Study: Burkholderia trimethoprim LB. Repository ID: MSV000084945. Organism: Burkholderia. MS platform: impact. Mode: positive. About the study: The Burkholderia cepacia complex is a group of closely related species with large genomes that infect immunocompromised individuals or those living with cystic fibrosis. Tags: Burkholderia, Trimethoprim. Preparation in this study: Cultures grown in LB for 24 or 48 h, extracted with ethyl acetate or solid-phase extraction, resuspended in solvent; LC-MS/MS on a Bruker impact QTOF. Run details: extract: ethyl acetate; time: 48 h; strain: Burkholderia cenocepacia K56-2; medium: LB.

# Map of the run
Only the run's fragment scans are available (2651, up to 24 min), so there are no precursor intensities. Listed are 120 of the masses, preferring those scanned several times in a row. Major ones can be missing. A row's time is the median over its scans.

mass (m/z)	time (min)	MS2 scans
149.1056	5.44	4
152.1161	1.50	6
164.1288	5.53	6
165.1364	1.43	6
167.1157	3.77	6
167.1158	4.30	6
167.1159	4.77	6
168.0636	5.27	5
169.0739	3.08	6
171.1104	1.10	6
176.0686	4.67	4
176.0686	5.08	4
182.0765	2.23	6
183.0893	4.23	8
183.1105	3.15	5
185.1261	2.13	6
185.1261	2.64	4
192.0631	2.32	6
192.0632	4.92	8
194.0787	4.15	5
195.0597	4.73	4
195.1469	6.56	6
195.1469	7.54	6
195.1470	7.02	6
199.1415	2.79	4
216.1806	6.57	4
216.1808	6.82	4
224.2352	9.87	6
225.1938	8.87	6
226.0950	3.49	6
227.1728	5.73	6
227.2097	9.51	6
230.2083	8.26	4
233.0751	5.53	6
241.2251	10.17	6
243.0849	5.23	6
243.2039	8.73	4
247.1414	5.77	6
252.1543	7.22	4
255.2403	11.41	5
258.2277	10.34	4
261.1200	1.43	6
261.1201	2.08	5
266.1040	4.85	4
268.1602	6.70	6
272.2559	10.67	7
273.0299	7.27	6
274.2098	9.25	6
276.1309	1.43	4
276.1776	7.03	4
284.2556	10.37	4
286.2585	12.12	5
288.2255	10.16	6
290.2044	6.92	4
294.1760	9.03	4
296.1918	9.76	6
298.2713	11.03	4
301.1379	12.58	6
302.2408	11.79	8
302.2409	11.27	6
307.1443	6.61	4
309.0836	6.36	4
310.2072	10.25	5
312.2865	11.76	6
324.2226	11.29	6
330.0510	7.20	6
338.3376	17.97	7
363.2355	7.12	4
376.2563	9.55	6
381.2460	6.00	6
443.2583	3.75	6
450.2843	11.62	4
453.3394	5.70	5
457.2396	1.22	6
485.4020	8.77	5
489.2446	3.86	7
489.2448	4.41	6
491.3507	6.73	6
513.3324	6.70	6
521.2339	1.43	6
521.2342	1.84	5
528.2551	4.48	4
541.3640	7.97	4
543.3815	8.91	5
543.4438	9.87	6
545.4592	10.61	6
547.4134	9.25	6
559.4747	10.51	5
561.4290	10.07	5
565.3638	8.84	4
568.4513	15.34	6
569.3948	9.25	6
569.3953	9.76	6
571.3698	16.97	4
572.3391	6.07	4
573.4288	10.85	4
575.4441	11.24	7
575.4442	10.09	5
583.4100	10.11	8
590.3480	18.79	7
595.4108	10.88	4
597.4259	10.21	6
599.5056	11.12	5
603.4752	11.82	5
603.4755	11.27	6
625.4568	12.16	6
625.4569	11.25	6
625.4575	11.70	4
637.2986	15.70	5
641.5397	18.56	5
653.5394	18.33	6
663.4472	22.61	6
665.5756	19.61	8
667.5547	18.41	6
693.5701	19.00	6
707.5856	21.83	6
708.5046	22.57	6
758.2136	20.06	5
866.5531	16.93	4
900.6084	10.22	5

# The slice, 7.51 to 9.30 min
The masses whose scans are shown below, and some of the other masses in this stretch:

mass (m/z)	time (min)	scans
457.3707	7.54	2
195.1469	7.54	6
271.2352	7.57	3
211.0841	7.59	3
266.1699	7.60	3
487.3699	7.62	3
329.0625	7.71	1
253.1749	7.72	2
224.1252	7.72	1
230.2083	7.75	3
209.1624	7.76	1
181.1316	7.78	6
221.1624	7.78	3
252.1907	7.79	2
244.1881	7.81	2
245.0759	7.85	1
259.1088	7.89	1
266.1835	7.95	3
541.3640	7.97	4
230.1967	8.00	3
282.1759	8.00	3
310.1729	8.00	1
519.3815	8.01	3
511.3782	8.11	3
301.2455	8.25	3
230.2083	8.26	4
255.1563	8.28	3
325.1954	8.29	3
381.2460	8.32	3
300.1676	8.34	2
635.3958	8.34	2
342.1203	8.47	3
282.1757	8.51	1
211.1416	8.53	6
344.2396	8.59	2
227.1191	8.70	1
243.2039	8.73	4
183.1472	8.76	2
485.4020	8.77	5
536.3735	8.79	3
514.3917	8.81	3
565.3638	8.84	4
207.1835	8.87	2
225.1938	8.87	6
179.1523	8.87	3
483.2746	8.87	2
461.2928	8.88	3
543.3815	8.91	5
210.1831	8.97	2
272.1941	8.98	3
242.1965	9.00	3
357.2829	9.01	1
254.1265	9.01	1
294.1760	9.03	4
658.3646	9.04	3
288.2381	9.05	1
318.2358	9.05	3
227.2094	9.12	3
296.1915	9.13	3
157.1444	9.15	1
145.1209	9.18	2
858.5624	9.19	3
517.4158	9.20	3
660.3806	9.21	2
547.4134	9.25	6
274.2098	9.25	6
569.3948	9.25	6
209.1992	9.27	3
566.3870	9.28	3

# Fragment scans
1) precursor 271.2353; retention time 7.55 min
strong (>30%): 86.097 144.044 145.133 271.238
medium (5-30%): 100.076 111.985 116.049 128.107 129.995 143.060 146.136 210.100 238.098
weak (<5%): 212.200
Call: C15H31N2O2+; most likely C15H30N2O2 as [M+H]+. No structure assigned.
Ranked candidates for C15H30N2O2 [M+H]+: CCCCCCCC(=O)NCCCCCNC(C)=O (in silico): 20%; something else: 80%

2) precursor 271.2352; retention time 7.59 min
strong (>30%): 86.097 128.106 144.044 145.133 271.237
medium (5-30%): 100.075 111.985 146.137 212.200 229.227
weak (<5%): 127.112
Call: C15H31N2O2+; most likely C15H30N2O2 as [M+H]+. No structure assigned.
Ranked candidates for C15H30N2O2 [M+H]+: CCCCCCCC(=O)NCCCCCNC(C)=O (in silico): 20%; something else: 80%

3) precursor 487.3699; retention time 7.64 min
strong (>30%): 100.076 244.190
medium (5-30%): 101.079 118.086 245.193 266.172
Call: Composition C26H51N2O6+; not identified further.

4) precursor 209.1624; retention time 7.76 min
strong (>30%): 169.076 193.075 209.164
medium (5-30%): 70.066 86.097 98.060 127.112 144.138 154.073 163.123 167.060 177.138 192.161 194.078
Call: By mass alone: 86.097 C5H12N+, 70.066 C4H8N+. Formula: undetermined. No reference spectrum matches.

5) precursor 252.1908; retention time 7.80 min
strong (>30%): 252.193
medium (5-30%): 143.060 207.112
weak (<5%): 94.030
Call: Tentative composition C13H27NNaO2+. Another ion of the same compound would help confirm this.

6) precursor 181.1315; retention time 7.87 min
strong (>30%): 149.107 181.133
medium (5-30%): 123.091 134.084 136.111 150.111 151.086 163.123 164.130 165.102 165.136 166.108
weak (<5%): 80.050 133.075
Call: Losses from the precursor: CH3NO to 136.111. C10H17N2O+; most likely C10H16N2O as [M+H]+. No structure assigned.
Ranked candidates for C10H16N2O [M+H]+: 1-oxido-2,5-di(propan-2-yl)pyrazin-1-ium, CC(C)c1c[n+]([O-])c(C(C)C)cn1: 36%; something else: 64%

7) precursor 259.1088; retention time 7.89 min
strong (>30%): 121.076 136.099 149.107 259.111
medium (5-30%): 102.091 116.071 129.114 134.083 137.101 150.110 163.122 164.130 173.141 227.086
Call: Formula candidates: C14H15N2O3+ 0.19; C11H19N2O3S+ 0.09. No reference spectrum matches.

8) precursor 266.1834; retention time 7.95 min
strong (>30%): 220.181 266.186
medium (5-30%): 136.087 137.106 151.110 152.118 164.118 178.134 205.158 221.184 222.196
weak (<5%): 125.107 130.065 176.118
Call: C14H24N3O2+; most likely C14H23N3O2 as [M+H]+. No structure assigned.

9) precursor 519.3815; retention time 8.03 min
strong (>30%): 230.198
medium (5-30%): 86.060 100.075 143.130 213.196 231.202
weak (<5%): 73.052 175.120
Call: By mass alone: 86.060 C4H8NO+. Formula candidates: C27H55N2O5S+ 0.16. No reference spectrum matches.

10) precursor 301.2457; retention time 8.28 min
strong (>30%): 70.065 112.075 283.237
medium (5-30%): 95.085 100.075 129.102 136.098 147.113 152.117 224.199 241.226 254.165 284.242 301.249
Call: Tentative composition C16H33N2O3+.

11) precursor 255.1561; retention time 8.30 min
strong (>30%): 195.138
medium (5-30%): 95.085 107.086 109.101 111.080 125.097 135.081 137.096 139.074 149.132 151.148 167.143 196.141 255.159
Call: Composition C14H23O4+; not identified further.

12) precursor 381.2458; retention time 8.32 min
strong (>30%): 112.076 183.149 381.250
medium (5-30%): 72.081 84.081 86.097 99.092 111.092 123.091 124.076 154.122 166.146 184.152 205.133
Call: By mass alone: 111.092 C6H11N2+, 99.092 C5H11N2+, 86.097 C5H12N+, 84.081 C5H10N+, 72.081 C4H10N+. Formula candidates: C19H33N4O4+ 0.09. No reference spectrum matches.

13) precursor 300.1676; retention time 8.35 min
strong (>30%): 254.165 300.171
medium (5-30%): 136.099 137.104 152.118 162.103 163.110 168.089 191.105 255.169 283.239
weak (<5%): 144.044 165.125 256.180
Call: C17H22N3O2+; most likely C17H21N3O2 as [M+H]+. No structure assigned.

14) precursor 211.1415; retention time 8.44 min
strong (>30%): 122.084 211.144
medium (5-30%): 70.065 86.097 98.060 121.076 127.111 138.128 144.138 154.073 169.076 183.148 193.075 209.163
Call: By mass alone: 86.097 C5H12N+, 70.065 C4H8N+. Formula: undetermined. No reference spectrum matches.

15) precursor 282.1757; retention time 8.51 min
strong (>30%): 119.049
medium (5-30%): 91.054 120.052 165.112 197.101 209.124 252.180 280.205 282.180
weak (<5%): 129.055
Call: By mass alone: 91.054 C7H7+. Formula: undetermined. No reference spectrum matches.

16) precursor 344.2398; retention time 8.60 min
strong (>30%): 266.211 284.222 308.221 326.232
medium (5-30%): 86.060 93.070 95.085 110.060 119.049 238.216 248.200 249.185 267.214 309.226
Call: Composition C18H34NO5+; not identified further.

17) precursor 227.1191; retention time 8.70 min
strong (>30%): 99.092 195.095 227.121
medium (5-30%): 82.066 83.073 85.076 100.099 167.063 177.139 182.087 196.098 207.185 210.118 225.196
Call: By mass alone: 85.076 C4H9N2+, 82.066 C5H8N+. Formula candidates: C11H19N2OS+ 0.12. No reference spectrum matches.

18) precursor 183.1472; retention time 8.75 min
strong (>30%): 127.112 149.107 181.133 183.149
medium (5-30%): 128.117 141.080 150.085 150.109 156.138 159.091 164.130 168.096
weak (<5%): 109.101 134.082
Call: C10H19N2O+; most likely C10H18N2O as [M+H]+. No structure assigned.
Ranked candidates for C10H18N2O [M+H]+: N-(cyanomethyl)octanamide, CCCCCCCC(=O)NCC#N: 55%; something else: 45%

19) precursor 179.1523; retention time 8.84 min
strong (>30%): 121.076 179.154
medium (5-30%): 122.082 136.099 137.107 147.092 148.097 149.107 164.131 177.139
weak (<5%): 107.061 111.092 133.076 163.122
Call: C11H19N2+; most likely C11H18N2 as [M+H]+. No structure assigned.

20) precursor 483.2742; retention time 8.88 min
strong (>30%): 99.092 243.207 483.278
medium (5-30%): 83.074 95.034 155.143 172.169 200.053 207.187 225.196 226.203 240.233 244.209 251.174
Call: By mass alone: 99.092 C5H11N2+, 95.034 C3H3N4+. Formula: undetermined. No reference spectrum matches.

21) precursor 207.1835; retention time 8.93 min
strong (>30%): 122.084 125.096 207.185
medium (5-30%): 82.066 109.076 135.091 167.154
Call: Tentative composition C13H23N2+. This scan alone may not settle the call.

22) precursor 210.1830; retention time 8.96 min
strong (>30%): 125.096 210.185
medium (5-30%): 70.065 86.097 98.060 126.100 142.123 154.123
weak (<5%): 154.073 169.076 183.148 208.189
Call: C13H24NO+; most likely C13H23NO as [M+H]+. No structure assigned.
Ranked candidates for C13H23NO [M+H]+: CC=CCCNC(=O)C1C(C)(C)C1(C)C: 21%; something else: 79%

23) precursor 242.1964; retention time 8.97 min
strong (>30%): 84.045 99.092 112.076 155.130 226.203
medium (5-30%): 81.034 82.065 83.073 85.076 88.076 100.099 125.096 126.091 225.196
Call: By mass alone: 99.092 C5H11N2+, 85.076 C4H9N2+. Formula: undetermined. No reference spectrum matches.

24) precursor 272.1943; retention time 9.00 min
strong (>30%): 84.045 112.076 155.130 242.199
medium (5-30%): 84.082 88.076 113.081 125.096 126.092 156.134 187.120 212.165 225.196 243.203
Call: C13H26N3O3+; most likely C13H25N3O3 as [M+H]+. No structure assigned.
Ranked candidates for C13H25N3O3 [M+H]+: CCCCCC=CC(=O)NCC(C(C)C)[N+]([O-])=NO (in silico): 19%; something else: 81%

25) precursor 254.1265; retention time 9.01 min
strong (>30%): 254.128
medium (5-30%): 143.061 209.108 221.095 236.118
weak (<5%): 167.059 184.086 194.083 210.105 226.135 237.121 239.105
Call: C15H16N3O+; most likely C15H15N3O as [M+H]+. No structure assigned.

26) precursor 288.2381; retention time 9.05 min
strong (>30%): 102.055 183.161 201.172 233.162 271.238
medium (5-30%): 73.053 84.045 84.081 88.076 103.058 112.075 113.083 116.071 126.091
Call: By mass alone: 88.076 C4H10NO+, 84.081 C5H10N+, 84.045 C4H6NO+. Formula: undetermined. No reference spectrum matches.

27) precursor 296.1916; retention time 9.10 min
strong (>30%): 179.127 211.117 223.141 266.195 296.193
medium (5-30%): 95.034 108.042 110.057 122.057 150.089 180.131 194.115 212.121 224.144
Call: [M+Na]+ of C13H27N3O3, probably Fragin, CCCCCCCC(=O)NCC(C(C)C)[N+]([O-])=NO. Another ion of the same compound would help confirm this.

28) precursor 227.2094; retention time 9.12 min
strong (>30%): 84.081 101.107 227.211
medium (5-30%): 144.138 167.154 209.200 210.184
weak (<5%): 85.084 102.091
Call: C13H27N2O+; most likely C13H26N2O as [M+H]+. No structure assigned.
Ranked candidates for C13H26N2O [M+H]+: N-(pyrrolidin-2-ylmethyl)octanamide, CCCCCCCC(=O)NCC1CCCN1: 13%; something else: 87%

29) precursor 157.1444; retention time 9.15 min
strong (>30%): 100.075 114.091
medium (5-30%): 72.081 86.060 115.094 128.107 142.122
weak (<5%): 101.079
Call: By mass alone: 86.060 C4H8NO+, 72.081 C4H10N+. Formula candidates: C7H17N4+ 0.48. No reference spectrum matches.

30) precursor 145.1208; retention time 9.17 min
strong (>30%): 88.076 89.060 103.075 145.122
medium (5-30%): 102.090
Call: C8H17O2+; most likely C8H16O2 as [M+H]+. No structure assigned.
Ranked candidates for C8H16O2 [M+H]+: octanoate, CCCCCCCC(=O)O: 44%; Methyl heptanoate, CCCCCCC(=O)OC: 16%; 6-Methylheptanoic acid, CC(C)CCCCC(=O)O: 5%; 2-Methylheptanoic acid, CCCCCC(C)C(=O)O: 5%; 5-Methylheptanoic acid, CCC(C)CCCC(=O)O: 4%; something else: 26%

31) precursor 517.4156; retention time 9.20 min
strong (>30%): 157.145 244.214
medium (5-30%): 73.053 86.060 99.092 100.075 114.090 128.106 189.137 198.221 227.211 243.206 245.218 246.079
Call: By mass alone: 99.092 C5H11N2+, 86.060 C4H8NO+. Formula: undetermined. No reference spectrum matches.

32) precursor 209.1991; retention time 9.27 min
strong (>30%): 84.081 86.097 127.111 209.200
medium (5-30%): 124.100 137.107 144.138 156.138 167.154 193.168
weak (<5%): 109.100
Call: Composition C13H25N2+; not identified further.
Ranked candidates for C13H24N2 [M+H]+: CCCCCCCc1ncc(C(C)C)[nH]1 (in silico): 13%; something else: 87%

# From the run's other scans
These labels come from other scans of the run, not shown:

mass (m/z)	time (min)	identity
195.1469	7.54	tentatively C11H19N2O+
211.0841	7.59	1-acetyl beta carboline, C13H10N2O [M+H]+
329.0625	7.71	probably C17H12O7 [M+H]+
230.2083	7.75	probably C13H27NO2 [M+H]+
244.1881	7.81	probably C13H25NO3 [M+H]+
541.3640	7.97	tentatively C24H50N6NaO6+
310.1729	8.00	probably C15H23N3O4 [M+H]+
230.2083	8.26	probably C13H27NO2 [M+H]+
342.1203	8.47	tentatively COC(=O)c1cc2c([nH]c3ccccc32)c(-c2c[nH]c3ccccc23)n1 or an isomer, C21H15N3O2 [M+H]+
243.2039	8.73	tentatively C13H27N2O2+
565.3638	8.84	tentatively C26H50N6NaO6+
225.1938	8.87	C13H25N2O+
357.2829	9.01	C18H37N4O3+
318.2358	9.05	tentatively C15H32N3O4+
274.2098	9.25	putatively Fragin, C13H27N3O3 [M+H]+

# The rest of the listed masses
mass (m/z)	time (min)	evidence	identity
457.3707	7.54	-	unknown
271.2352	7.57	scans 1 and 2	probably C15H30N2O2 [M+H]+
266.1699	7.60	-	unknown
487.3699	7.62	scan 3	C26H51N2O6+
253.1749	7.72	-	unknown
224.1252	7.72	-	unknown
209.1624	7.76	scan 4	unknown
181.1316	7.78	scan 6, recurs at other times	probably C10H16N2O [M+H]+ (perhaps background, or a peak's tail)
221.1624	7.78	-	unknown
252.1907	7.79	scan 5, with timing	probably [M+Na]+ of the molecule that gives 230.2083 (C13H27NO2)
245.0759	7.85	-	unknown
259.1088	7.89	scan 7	unknown
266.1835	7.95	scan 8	probably C14H23N3O2 [M+H]+
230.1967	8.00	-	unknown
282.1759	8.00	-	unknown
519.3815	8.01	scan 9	unknown
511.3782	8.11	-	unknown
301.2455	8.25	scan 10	tentatively C16H33N2O3+
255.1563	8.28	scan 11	C14H23O4+
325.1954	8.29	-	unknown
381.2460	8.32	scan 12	unknown
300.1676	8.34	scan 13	probably C17H21N3O2 [M+H]+
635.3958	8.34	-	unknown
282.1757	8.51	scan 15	unknown
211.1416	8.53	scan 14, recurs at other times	unknown (perhaps background, or a peak's tail)
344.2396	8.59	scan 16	C18H34NO5+
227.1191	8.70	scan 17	unknown
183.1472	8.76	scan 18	probably C10H18N2O [M+H]+
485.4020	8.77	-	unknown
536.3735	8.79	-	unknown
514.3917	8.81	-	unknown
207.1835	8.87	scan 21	tentatively C13H23N2+
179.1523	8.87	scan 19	probably C11H18N2 [M+H]+
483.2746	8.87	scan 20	unknown
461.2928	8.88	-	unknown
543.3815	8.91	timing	probably [2M+H]+ of the molecule that gives 272.1941 (C13H25N3O3)
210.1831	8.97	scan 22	probably C13H23NO [M+H]+
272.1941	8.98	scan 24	probably C13H25N3O3 [M+H]+
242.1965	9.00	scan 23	unknown
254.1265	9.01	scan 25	probably C15H15N3O [M+H]+
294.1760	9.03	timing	probably [M+Na]+ of the molecule that gives 272.1941 (C13H25N3O3)
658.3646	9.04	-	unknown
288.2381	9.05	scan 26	unknown
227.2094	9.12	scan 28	probably C13H26N2O [M+H]+
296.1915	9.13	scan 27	likely Fragin, C13H27N3O3 [M+Na]+
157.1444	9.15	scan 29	unknown
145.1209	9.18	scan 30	probably C8H16O2 [M+H]+
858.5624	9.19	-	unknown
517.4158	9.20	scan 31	unknown
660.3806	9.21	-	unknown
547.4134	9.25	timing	probably [2M+H]+ of the molecule that gives 274.2098 (putatively Fragin)
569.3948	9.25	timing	probably [2M+Na]+ of the molecule that gives 274.2098 (putatively Fragin)
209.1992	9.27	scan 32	C13H25N2+
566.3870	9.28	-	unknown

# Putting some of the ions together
- At 7.75 min, 2 masses probably come from one molecule, C13H27NO2: 230.2083 [M+H]+ and 252.1907 [M+Na]+.
- At 8.98 min, 3 masses probably come from one molecule, C13H25N3O3: 272.1941 [M+H]+, 294.1760 [M+Na]+ and 543.3815 [2M+H]+.
- At 9.25 min, 3 masses probably come from one molecule, putatively Fragin (C13H27N3O3): 274.2098 [M+H]+, 547.4134 [2M+H]+ and 569.3948 [2M+Na]+.